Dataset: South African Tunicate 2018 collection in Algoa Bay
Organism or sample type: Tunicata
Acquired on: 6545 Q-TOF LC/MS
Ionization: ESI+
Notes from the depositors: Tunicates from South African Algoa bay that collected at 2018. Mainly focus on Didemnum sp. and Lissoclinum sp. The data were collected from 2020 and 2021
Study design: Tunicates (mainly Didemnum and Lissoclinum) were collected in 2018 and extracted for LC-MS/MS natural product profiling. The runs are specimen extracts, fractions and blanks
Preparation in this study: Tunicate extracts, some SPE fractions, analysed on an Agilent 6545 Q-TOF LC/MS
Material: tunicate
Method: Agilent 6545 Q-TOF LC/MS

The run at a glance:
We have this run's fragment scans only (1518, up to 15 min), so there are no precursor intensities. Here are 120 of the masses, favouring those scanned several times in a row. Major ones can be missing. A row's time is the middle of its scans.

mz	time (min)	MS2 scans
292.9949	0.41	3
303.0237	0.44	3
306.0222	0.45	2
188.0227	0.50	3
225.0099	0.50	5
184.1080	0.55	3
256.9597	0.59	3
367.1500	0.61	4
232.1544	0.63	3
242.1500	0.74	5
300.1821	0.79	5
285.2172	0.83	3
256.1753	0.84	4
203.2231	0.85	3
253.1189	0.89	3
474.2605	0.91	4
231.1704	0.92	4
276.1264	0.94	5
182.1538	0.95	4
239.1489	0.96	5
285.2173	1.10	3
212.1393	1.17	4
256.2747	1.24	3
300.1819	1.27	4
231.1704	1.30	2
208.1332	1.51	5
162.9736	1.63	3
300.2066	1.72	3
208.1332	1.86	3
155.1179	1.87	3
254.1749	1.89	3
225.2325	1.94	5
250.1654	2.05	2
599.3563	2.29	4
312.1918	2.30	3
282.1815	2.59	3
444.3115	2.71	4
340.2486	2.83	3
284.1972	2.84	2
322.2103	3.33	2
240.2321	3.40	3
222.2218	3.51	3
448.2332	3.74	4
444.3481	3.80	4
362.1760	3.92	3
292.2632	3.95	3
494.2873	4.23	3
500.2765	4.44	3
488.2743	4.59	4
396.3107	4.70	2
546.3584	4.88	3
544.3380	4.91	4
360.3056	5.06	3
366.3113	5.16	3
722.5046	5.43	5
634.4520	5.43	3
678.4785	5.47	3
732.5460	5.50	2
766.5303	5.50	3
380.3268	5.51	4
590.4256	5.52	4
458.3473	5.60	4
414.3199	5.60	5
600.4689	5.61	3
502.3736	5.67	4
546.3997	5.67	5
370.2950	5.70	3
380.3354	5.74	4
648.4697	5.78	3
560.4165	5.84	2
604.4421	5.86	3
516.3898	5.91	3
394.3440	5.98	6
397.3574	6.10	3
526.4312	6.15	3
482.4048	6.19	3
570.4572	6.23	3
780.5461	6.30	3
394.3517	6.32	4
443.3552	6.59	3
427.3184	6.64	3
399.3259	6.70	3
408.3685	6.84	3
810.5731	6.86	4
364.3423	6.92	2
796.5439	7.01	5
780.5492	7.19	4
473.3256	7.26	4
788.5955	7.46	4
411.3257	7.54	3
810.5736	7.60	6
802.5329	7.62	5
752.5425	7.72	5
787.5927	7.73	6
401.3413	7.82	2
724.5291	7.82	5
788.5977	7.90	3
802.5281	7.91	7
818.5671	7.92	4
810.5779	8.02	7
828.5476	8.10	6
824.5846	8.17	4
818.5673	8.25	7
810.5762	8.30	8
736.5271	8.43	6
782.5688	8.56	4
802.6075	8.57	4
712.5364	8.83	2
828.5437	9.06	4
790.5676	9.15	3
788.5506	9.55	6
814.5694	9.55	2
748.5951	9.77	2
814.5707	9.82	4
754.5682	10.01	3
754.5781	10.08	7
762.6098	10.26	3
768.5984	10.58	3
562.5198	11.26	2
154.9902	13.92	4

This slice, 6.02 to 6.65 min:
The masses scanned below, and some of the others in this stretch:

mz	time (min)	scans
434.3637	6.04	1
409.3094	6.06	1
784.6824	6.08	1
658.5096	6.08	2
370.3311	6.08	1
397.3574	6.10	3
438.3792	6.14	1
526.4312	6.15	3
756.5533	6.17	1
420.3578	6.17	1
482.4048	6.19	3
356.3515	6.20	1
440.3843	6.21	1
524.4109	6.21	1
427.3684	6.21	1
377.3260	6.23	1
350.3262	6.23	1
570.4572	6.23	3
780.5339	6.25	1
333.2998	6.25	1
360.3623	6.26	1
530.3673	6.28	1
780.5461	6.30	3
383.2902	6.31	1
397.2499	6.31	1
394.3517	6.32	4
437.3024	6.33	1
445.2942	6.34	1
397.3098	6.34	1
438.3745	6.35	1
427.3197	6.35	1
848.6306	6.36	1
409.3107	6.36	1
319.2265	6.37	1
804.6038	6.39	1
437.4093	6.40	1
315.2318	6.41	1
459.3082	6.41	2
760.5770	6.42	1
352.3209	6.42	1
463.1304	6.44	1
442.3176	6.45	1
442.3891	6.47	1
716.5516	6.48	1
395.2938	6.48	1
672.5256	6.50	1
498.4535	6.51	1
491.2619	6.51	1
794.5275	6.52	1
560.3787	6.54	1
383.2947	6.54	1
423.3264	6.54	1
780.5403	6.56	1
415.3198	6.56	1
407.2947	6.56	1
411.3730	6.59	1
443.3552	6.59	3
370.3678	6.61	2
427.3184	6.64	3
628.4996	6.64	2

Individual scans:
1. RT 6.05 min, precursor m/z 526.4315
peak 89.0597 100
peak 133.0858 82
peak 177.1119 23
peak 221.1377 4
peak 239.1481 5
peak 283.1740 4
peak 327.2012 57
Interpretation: Likely formula C27H56O8 ([M+NH4]+, ion C27H60NO8+). Confidence 0.99. Likely class: Organooxygen compounds.
Structure candidates for C27H56O8 [M+NH4]+, most likely first: CCCCCCCCCCCCCOCCOCCOCCOCCOCCOCCOCCO, p=0.19; CCCCCCCCCCCC(C)OCCOCCOCCOCCOCCOCCOCCO (in silico), p=0.10; not listed, p=0.71
Assigned peaks: 239.1481 C10H23O6+; 283.1740 C12H27O7+; 327.2012 C14H31O8+ loss of C13H29N

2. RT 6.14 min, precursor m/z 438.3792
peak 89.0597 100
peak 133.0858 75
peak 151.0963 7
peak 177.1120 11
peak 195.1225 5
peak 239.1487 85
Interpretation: Likely formula C23H48O6 ([M+NH4]+, ion C23H52NO6+). Confidence 0.89. Likely class: Organooxygen compounds.
Structure candidates for C23H48O6 [M+NH4]+, most likely first: 2-[2-[2-[2-(2-tridecoxyethoxy)ethoxy]ethoxy]ethoxy]ethanol, CCCCCCCCCCCCCOCCOCCOCCOCCOCCO, p=0.20; CCCCCCCCCCCC(C)OCCOCCOCCOCCOCCO (in silico), p=0.11; not listed, p=0.69
Assigned peaks: 151.0963 C6H15O4+; 195.1225 C8H19O5+; 239.1487 C10H23O6+ loss of C13H29N

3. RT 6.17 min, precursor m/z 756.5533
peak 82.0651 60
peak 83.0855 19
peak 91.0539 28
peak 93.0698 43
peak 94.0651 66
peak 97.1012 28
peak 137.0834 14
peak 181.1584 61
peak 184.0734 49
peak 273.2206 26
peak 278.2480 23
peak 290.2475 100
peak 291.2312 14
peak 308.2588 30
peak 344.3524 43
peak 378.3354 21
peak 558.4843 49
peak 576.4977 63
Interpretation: Best ion formula, uncertain: C42H79NO8P+. Confidence 0.75. Likely class: Glycerophospholipids.
Assigned peaks: 83.0855 C6H11+; 91.0539 C7H7+; 93.0698 C7H9+; 97.1012 C7H13+; 181.1584 C12H21O+; 184.0734 C5H15NO4P+; 273.2206 C19H29O+; 278.2480 C18H32NO+; 290.2475 C19H32NO+; 291.2312 C19H31O2+; 308.2588 C19H34NO2+; 344.3524 C21H46NO2+; 378.3354 C24H44NO2+; 576.4977 C36H66NO4+ loss of C6H13O4P

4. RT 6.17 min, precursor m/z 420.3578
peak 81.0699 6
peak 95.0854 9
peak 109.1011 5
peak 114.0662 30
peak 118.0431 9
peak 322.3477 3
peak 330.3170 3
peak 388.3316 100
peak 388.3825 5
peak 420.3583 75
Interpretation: Best ion formula, uncertain: C25H46N3O2+. Confidence 0.72.
Structure candidates for C25H45N3O2 [M+H]+, most likely first: COCC1(O)CCC2C(CCC3C2CCC2(C)C(C(C)CN(N)C(C)=N)CCC32)C1, p=0.34; not listed, p=0.66
Assigned peaks: 81.0699 C6H9+; 95.0854 C7H11+; 109.1011 C8H13+; 114.0662 C4H8N3O+; 388.3316 C24H42N3O+ loss of CH4O; 420.3583 precursor

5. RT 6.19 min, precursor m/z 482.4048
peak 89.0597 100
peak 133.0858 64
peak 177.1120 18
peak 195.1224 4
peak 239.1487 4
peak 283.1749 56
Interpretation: Likely formula C25H52O7 ([M+NH4]+, ion C25H56NO7+). Confidence 0.89.
Structure candidates for C25H52O7 [M+NH4]+, most likely first: CCCCCCCCCCCCCOCCOCCOCCOCCOCCOCCO, p=0.27; CCCCCCCCCCCC(C)OCCOCCOCCOCCOCCOCCO (in silico), p=0.08; not listed, p=0.65
Assigned peaks: 195.1224 C8H19O5+; 283.1749 C12H27O7+ loss of C13H29N

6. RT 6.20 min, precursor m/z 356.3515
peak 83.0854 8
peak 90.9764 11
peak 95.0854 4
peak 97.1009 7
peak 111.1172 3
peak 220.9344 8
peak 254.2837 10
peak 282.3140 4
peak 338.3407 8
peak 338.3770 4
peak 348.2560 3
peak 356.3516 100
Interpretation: Best ion formula, uncertain: C22H46NO2+. Confidence 0.89.
Structure candidates, most likely first: N-butyl-12-hydroxyoctadecanamide, CCCCCCC(O)CCCCCCCCCCC(=O)NCCCC as [M+H]+, p=0.04; Phytyl acetate, CC(=O)OCC=C(C)CCCC(C)CCCC(C)CCCC(C)C as [M+NH4]+, p=0.04; 2-hydroxydocosanamide, CCCCCCCCCCCCCCCCCCCCC(O)C(N)=O as [M+H]+ (in silico), p=0.03; not listed, p=0.89
Assigned peaks: 83.0854 C6H11+; 95.0854 C7H11+; 97.1009 C7H13+; 111.1172 C8H15+; 254.2837 C17H36N+ loss of C5H10O2; 282.3140 C19H40N+ loss of C3H6O2; 338.3407 C22H44NO+ loss of H2O; 356.3516 precursor

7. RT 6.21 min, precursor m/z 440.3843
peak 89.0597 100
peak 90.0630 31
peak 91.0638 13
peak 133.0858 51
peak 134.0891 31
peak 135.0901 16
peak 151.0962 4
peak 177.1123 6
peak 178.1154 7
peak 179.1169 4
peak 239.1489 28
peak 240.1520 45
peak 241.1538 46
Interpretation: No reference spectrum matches. Formula: undetermined. By mass alone: 133.0858 C6H13O3+, 89.0597 C4H9O2+.

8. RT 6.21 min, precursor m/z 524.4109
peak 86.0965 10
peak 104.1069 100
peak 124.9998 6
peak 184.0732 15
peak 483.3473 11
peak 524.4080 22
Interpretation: Likely formula C27H58NO6P ([M+H]+, ion C27H59NO6P+). Confidence 0.92. Likely class: Glycerophospholipids.
Assigned peaks: 86.0965 C5H12N+; 104.1069 C5H14NO+; 124.9998 C2H6O4P+; 184.0732 C5H15NO4P+; 524.4080 precursor

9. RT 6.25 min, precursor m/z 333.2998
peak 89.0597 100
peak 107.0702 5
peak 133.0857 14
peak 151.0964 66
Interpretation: Likely 2-[2-(2-tridecoxyethoxy)ethoxy]ethanol, CCCCCCCCCCCCCOCCOCCOCCO or a close isomer (C19H40O4, [M+H]+). Confidence 0.70.
Assigned peaks: 107.0702 C4H11O3+; 151.0964 C6H15O4+ loss of C13H26

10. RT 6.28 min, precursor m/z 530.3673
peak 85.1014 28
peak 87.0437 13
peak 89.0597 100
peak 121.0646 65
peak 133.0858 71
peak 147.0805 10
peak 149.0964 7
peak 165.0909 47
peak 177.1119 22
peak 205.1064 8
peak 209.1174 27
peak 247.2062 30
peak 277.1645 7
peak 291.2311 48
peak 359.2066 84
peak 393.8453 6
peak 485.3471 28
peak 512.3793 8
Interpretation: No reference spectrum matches. Candidate ion formulas, none certain: C28H52NO8+ 0.34. Losses from the precursor: CH3NO to 485.3471. By mass alone: 149.0964 C10H13O+, 133.0858 C6H13O3+, 121.0646 C8H9O+, 89.0597 C4H9O2+, 87.0437 C4H7O2+, 85.1014 C6H13+.

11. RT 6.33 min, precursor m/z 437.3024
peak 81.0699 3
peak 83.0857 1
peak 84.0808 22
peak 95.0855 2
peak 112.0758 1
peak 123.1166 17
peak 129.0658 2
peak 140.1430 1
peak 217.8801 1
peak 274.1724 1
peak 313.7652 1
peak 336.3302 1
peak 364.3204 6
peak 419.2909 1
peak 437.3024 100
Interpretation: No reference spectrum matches. Candidate ion formulas, none certain: C24H41N2O5+ 0.70; C25H37N6O+ 0.14. If right, neutral C24H40N2O5, [M+H]+. If C24H41N2O5+: fragment formulas: 419.2909 C24H39N2O4+, 129.0658 C5H9N2O2+, 123.1166 C9H15+, 112.0758 C6H10NO+, 95.0855 C7H11+, 84.0808 C5H10N+, 83.0857 C6H11+, 81.0699 C6H9+.

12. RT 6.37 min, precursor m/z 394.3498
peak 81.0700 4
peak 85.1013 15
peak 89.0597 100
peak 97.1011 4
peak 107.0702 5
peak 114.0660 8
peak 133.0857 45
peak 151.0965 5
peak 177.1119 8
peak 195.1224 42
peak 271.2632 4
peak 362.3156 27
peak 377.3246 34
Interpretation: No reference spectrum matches. Formula: undetermined. By mass alone: 133.0857 C6H13O3+, 114.0660 C4H8N3O+, 107.0702 C4H11O3+, 89.0597 C4H9O2+, 85.1013 C6H13+.

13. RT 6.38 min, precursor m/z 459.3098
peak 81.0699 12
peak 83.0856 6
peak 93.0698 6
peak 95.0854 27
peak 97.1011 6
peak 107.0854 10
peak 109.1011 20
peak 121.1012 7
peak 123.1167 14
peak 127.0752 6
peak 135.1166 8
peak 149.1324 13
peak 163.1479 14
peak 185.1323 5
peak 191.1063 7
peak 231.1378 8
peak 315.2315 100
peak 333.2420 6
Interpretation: Likely formula C28H42O5 ([M+H]+, ion C28H43O5+). Confidence 0.87. Likely class: Prenol lipids.
Structure candidates for C28H42O5 [M+H]+, most likely first: Chaxine B, CC(C)C(C)C=CC(C)C1CCC2C(=CC(=O)OC3(C)CCC(O)CC3=O)C(=O)CCC21C, p=0.36; CC(C)C(C)C=CC(C)C1CCC2C(=CC(=O)OC3CCC(C)(O)C(=O)C3)C(=O)CCC21C, p=0.13; not listed, p=0.51
Assigned peaks: 81.0699 C6H9+; 83.0856 C6H11+; 93.0698 C7H9+; 95.0854 C7H11+; 97.1011 C7H13+; 107.0854 C8H11+; 109.1011 C8H13+; 121.1012 C9H13+; 123.1167 C9H15+; 127.0752 C7H11O2+; 135.1166 C10H15+; 149.1324 C11H17+; 163.1479 C12H19+; 185.1323 C14H17+; 191.1063 C12H15O2+; 231.1378 C15H19O2+; 315.2315 C21H31O2+ loss of C7H12O3; 333.2420 C21H33O3+ loss of C7H10O2

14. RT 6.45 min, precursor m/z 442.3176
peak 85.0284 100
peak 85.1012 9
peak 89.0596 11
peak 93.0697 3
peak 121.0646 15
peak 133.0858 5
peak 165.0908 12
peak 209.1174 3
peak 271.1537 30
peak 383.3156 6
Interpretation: Level 3: CAR 17:2;O2 | C24H43NO6 | [M+H]+. Only the carbons, unsaturation and extra oxygens of the chain are known.
Assigned peaks: 85.0284 C4H5O2+; 85.1012 C6H13+; 121.0646 C8H9O+; 165.0908 C10H13O2+; 271.1537 C14H23O5+ loss of C10H21NO; 383.3156 C23H43O4+ loss of CHNO2

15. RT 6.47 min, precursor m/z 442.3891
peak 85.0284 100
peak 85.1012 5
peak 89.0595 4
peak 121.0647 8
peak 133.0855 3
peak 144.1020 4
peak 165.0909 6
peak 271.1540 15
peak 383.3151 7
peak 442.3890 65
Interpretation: Lipid: CAR 19:0 (C26H51NO4, [M+H]+).
Assigned peaks: 85.0284 C4H5O2+; 85.1012 C6H13+; 121.0647 C8H9O+; 165.0909 C10H13O2+; 383.3151 C23H43O4+ loss of C3H9N; 442.3890 precursor

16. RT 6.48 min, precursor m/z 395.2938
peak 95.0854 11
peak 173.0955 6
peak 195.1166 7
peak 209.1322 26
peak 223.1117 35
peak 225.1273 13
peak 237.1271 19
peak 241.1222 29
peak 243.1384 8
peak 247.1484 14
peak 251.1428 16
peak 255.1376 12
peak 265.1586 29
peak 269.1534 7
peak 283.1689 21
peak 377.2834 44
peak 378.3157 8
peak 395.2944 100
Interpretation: Best ion formula, uncertain: C27H39O2+. Confidence 0.50.
Assigned peaks: 95.0854 C7H11+; 173.0955 C12H13O+; 195.1166 C15H15+; 209.1322 C16H17+ loss of C11H22O2; 223.1117 C16H15O+ loss of C11H24O; 225.1273 C16H17O+ loss of C11H22O; 237.1271 C17H17O+ loss of C10H22O; 241.1222 C16H17O2+ loss of C11H22; 243.1384 C16H19O2+ loss of C11H20; 251.1428 C18H19O+ loss of C9H20O; 255.1376 C17H19O2+ loss of C10H20; 265.1586 C19H21O+ loss of C8H18O; 269.1534 C18H21O2+ loss of C9H18; 283.1689 C19H23O2+ loss of C8H16; 377.2834 C27H37O+ loss of H2O; 395.2944 precursor

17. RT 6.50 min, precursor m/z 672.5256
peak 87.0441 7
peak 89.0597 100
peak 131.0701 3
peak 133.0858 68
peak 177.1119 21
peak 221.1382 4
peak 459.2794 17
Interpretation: Likely formula C34H70O11 ([M+NH4]+, ion C34H74NO11+). Confidence 0.93.
Structure candidates for C34H70O11 [M+NH4]+, most likely first: CCCCCCCCCCCCCCOCCOCCOCCOCCOCCOCCOCCOCCOCCOCCO, p=0.28; CCCCCCCCCCCCC(C)OCCOCCOCCOCCOCCOCCOCCOCCOCCOCCO (in silico), p=0.05; not listed, p=0.67
Assigned peaks: 87.0441 C4H7O2+; 89.0597 C4H9O2+; 133.0858 C6H13O3+; 177.1119 C8H17O4+; 459.2794 C20H43O11+

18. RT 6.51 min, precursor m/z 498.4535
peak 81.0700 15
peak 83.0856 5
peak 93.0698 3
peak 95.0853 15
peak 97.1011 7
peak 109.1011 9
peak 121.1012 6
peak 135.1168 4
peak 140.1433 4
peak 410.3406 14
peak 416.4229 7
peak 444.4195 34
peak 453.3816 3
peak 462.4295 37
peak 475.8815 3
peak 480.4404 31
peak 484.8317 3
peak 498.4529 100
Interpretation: Best ion formula, uncertain: C30H60NO4+. Confidence 0.59.
Assigned peaks: 81.0700 C6H9+; 83.0856 C6H11+; 93.0698 C7H9+; 95.0853 C7H11+; 97.1011 C7H13+; 109.1011 C8H13+; 121.1012 C9H13+; 135.1168 C10H15+; 140.1433 C9H18N+; 416.4229 C29H54N+; 444.4195 C30H54NO+ loss of 3 H2O; 462.4295 C30H56NO2+ loss of 2 H2O; 480.4404 C30H58NO3+ loss of H2O; 498.4529 precursor

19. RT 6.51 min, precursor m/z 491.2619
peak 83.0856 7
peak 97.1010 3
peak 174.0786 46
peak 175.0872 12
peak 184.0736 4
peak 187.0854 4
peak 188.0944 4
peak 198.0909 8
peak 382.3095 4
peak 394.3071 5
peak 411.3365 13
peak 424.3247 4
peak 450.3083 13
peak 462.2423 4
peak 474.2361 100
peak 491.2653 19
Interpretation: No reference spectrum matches. Candidate ion formulas, none certain: C23H40KN4O5+ 0.13. Losses from the precursor: NH3 to 474.2361. By mass alone: 83.0856 C6H11+.

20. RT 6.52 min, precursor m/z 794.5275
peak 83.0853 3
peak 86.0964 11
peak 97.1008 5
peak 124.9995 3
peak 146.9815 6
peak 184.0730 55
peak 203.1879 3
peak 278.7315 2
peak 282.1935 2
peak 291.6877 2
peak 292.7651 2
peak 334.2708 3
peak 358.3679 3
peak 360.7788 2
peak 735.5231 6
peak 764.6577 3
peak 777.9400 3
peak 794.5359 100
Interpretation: Likely the lipid PC 36:6;O (C44H76NO9P, [M+H]+). Confidence 0.82.
Assigned peaks: 83.0853 C6H11+; 86.0964 C5H12N+; 97.1008 C7H13+; 124.9995 C2H6O4P+; 184.0730 C5H15NO4P+; 358.3679 C22H48NO2+; 794.5359 precursor

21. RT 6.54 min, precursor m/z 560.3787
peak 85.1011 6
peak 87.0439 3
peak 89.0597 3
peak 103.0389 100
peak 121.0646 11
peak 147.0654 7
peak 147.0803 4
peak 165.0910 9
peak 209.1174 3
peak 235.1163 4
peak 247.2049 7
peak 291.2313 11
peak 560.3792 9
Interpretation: Likely formula C29H50O9 ([M+NH4]+, ion C29H54NO9+). Confidence 0.74.
Structure candidates for C29H50O9 [M+NH4]+, most likely first: CCCCCCCCCc1ccc(OCCOCCOCCOCCOCCOCCOCC(=O)O)cc1, p=0.20; CCC(C)CCC(CC)c1ccc(OCCOCCOCCOCCOCCOCCOCC(=O)O)cc1, p=0.06; not listed, p=0.74
Assigned peaks: 85.1011 C6H13+; 103.0389 C4H7O3+; 121.0646 C8H9O+; 147.0654 C6H11O4+; 147.0803 C10H11O+; 165.0910 C10H13O2+; 247.2049 C17H27O+; 291.2313 C19H31O2+; 560.3792 precursor

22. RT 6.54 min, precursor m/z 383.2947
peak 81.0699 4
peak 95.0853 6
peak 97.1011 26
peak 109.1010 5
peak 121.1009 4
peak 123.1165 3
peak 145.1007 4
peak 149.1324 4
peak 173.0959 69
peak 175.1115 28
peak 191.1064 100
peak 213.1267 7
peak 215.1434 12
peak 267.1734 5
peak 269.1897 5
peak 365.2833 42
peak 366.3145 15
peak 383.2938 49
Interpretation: Likely formula C26H38O2 ([M+H]+, ion C26H39O2+). Confidence 0.79. Likely class: Steroids and steroid derivatives.
Structure candidates, most likely first: CC(C)C=CC(C)C1CCC2C3=C(CCC21C)C1(C)CCC(O)CC1=CC3=O as [M+H]+ (in silico), p=0.11; CC(C)CC=CCC1CCC2C1(C)CCC1C23C=CC2(CC(O)CCC12C)OO3 as [M+H-H2O]+, p=0.04; not listed, p=0.85
Assigned peaks: 95.0853 C7H11+; 97.1011 C7H13+; 109.1010 C8H13+; 121.1009 C9H13+; 145.1007 C11H13+; 173.0959 C12H13O+; 175.1115 C12H15O+; 191.1064 C12H15O2+ loss of C14H24; 213.1267 C15H17O+ loss of C11H22O; 215.1434 C15H19O+ loss of C11H20O; 267.1734 C19H23O+ loss of C7H16O; 269.1897 C19H25O+ loss of C7H14O; 365.2833 C26H37O+ loss of H2O; 383.2938 precursor

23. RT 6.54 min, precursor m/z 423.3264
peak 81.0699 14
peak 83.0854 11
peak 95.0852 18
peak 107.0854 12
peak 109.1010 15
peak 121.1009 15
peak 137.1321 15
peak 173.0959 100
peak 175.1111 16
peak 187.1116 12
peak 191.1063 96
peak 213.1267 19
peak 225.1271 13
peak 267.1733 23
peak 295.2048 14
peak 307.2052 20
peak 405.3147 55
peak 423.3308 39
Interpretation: The ion is C29H43O2+. Confidence 1.00.
Assigned peaks: 81.0699 C6H9+; 83.0854 C6H11+; 95.0852 C7H11+; 107.0854 C8H11+; 109.1010 C8H13+; 121.1009 C9H13+; 137.1321 C10H17+; 173.0959 C12H13O+; 175.1111 C12H15O+; 187.1116 C13H15O+; 191.1063 C12H15O2+; 213.1267 C15H17O+; 225.1271 C16H17O+ loss of C13H26O; 267.1733 C19H23O+ loss of C10H20O; 295.2048 C21H27O+ loss of C8H16O; 307.2052 C22H27O+ loss of C7H16O; 405.3147 C29H41O+ loss of H2O

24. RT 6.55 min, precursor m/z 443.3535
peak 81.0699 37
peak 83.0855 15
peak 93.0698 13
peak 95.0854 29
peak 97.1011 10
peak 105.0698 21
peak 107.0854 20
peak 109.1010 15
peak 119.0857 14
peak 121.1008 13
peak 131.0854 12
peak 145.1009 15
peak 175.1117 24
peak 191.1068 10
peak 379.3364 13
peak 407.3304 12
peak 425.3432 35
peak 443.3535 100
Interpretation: Likely formula C29H46O3 ([M+H]+, ion C29H47O3+). Confidence 0.79. Likely class: Steroids and steroid derivatives.
Structure candidates for C29H46O3 [M+H]+, most likely first: CC(CCC(C)C1CCC2C3=CC(=O)C4(O)CC(O)CCC4(C)C3CCC21C)C1CC1C, p=0.07; CC(CCC(C)C1CCC2C1(C)CCC1C23C=CC2(CC(O)CCC12C)OO3)C1CC1C, p=0.05; not listed, p=0.88
Assigned peaks: 81.0699 C6H9+; 83.0855 C6H11+; 93.0698 C7H9+; 95.0854 C7H11+; 97.1011 C7H13+; 105.0698 C8H9+; 107.0854 C8H11+; 109.1010 C8H13+; 119.0857 C9H11+; 121.1008 C9H13+; 131.0854 C10H11+; 145.1009 C11H13+; 175.1117 C12H15O+; 191.1068 C12H15O2+; 379.3364 C28H43+ loss of CH2O2 + H2O; 407.3304 C29H43O+ loss of 2 H2O; 443.3535 precursor

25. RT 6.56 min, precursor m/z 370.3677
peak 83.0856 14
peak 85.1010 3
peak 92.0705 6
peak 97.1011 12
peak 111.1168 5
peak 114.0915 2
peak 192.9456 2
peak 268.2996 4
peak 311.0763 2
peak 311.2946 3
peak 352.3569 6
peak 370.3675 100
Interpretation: Likely formula C23H47NO2 ([M+H]+, ion C23H48NO2+). Confidence 0.91.
Assigned peaks: 83.0856 C6H11+; 85.1010 C6H13+; 92.0705 C3H10NO2+; 97.1011 C7H13+; 111.1168 C8H15+; 114.0915 C6H12NO+; 268.2996 C18H38N+ loss of C5H10O2; 311.2946 C20H39O2+ loss of C3H9N; 352.3569 C23H46NO+ loss of H2O; 370.3675 precursor

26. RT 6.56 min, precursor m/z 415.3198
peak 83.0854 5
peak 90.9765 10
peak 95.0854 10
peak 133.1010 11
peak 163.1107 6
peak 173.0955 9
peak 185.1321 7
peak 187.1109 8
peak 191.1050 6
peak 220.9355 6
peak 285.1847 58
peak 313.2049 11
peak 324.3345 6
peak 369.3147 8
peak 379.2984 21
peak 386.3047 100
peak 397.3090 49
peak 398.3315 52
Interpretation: Best ion formula, uncertain: C27H43O3+. Much of the strong signal is not assigned to this ion.

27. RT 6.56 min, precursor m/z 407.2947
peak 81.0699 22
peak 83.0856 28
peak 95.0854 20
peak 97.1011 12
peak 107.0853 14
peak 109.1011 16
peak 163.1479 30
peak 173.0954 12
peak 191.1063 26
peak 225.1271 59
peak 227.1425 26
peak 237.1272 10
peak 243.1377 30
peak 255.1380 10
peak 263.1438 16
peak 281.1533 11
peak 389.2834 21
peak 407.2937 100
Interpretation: Level 4: C28H39O2+.
Assigned peaks: 81.0699 C6H9+; 83.0856 C6H11+; 95.0854 C7H11+; 97.1011 C7H13+; 107.0853 C8H11+; 109.1011 C8H13+; 163.1479 C12H19+; 173.0954 C12H13O+; 191.1063 C12H15O2+; 225.1271 C16H17O+ loss of C12H22O; 227.1425 C16H19O+ loss of C12H20O; 237.1272 C17H17O+ loss of C11H22O; 243.1377 C16H19O2+ loss of C12H20; 255.1380 C17H19O2+ loss of C11H20; 263.1438 C19H19O+ loss of C9H20O; 281.1533 C19H21O2+ loss of C9H18; 389.2834 C28H37O+ loss of H2O; 407.2937 precursor

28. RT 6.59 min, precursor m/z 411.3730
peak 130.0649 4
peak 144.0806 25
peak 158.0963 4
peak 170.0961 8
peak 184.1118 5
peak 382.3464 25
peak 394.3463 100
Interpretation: Likely formula C28H46N2 ([M+H]+, ion C28H47N2+). Confidence 0.94. Likely class: Indoles and derivatives.
Structure candidates for C28H46N2 [M+H]+, most likely first: 1-heptadecyl-2,3,4,9-tetrahydro-1H-pyrido[3,4-b]indole, CCCCCCCCCCCCCCCCCC1NCCc2c1[nH]c1ccccc21, p=0.45; CCCCCCCCCCCCCCCCC1(C)NCCc2c1[nH]c1ccccc21 (in silico), p=0.03; not listed, p=0.52
Assigned peaks: 130.0649 C9H8N+; 144.0806 C10H10N+; 170.0961 C12H12N+; 184.1118 C13H14N+; 382.3464 C27H44N+ loss of CH3N; 394.3463 C28H44N+ loss of NH3

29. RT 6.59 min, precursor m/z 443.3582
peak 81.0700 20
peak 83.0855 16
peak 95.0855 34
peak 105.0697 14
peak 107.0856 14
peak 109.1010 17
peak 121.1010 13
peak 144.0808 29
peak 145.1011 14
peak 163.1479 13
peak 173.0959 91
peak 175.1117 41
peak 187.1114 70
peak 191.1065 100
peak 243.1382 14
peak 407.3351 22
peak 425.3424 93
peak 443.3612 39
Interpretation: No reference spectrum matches. Formula: undetermined. By mass alone: 163.1479 C12H19+, 145.1011 C11H13+, 144.0808 C10H10N+, 121.1010 C9H13+, 109.1010 C8H13+, 107.0856 C8H11+, 105.0697 C8H9+, 95.0855 C7H11+, 83.0855 C6H11+, 81.0700 C6H9+.

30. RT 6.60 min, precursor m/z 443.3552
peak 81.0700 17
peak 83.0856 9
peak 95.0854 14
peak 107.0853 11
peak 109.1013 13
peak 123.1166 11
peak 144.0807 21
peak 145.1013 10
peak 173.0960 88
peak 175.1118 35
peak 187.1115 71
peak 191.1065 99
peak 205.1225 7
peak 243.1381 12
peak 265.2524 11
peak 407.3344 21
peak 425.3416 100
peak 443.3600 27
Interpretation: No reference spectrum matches. Formula: undetermined. Losses from the precursor: 2 H2O to 407.3344. By mass alone: 145.1013 C11H13+, 144.0807 C10H10N+, 123.1166 C9H15+, 109.1013 C8H13+, 107.0853 C8H11+, 95.0854 C7H11+, 83.0856 C6H11+, 81.0700 C6H9+.

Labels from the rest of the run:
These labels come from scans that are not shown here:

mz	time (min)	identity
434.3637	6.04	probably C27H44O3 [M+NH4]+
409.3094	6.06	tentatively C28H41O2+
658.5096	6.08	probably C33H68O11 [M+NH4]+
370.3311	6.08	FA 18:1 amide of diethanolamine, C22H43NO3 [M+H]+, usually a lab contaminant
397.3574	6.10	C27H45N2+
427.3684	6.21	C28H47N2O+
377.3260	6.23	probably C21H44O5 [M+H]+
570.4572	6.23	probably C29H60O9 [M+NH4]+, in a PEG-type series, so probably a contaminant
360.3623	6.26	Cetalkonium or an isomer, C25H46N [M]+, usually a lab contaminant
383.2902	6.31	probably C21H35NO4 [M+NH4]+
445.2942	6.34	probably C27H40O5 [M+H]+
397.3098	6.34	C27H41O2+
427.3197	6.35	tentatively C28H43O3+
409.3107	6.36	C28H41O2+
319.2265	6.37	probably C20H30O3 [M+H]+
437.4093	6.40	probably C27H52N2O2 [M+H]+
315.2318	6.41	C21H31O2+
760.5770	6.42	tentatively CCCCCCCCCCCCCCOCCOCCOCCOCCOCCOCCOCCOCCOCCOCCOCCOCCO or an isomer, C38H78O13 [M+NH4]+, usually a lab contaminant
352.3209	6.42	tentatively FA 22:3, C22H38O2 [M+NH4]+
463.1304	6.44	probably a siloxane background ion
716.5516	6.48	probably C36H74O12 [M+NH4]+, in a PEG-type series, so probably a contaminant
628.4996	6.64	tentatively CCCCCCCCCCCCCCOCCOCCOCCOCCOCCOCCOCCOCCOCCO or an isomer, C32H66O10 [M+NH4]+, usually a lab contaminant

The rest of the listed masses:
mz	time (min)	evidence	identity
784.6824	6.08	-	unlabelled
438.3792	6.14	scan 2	probably C23H48O6 [M+NH4]+, in a PEG-type series, so probably a contaminant
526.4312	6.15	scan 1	probably C27H56O8 [M+NH4]+, in a PEG-type series, so probably a contaminant
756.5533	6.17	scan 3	tentatively C42H79NO8P+
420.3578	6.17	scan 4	tentatively C25H46N3O2+
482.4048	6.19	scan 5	probably C25H52O7 [M+NH4]+, in a PEG-type series, so probably a contaminant
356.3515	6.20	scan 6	tentatively C22H46NO2+
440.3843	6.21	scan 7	unlabelled
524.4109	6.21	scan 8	probably C27H58NO6P [M+H]+
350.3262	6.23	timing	probably [M+NH4]+ of the molecule that gives 333.2998 (likely 2-[2-(2-tridecoxyethoxy)ethoxy]ethanol or an isomer), usually a lab contaminant
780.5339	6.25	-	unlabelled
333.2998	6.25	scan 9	likely 2-[2-(2-tridecoxyethoxy)ethoxy]ethanol or an isomer, C19H40O4 [M+H]+, usually a lab contaminant
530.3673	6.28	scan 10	unlabelled
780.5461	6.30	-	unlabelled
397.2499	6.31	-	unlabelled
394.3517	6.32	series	likely a PEG-type polymer or detergent, in a series with steps of C2H4O
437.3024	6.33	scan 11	unlabelled
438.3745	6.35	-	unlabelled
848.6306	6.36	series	likely a PEG-type polymer or detergent, in a series with steps of C2H4O
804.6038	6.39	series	likely a PEG-type polymer or detergent, in a series with steps of C2H4O
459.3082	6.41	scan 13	probably C28H42O5 [M+H]+
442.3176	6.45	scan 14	CAR 17:2;O2, C24H43NO6 [M+H]+
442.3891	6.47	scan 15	CAR 19:0, C26H51NO4 [M+H]+
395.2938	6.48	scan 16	tentatively C27H39O2+
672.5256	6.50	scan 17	probably C34H70O11 [M+NH4]+, in a PEG-type series, so probably a contaminant
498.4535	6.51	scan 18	tentatively C30H60NO4+
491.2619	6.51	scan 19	unlabelled
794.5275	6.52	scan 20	likely PC 36:6;O, C44H76NO9P [M+H]+
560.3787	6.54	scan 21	probably C29H50O9 [M+NH4]+
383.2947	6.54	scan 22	probably C26H38O2 [M+H]+
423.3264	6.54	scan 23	C29H43O2+
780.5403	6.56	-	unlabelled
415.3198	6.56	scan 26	tentatively C27H43O3+ (the spectrum may be mixed)
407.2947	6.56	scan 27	C28H39O2+
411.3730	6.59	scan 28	probably C28H46N2 [M+H]+
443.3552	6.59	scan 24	probably C29H46O3 [M+H]+
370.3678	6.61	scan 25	probably C23H47NO2 [M+H]+
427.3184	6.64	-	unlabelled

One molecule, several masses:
- At 6.25 min, 2 masses probably come from one molecule, likely 2-[2-(2-tridecoxyethoxy)ethoxy]ethanol or an isomer (C19H40O4), usually a lab contaminant: 333.2998 [M+H]+ and 350.3262 [M+NH4]+.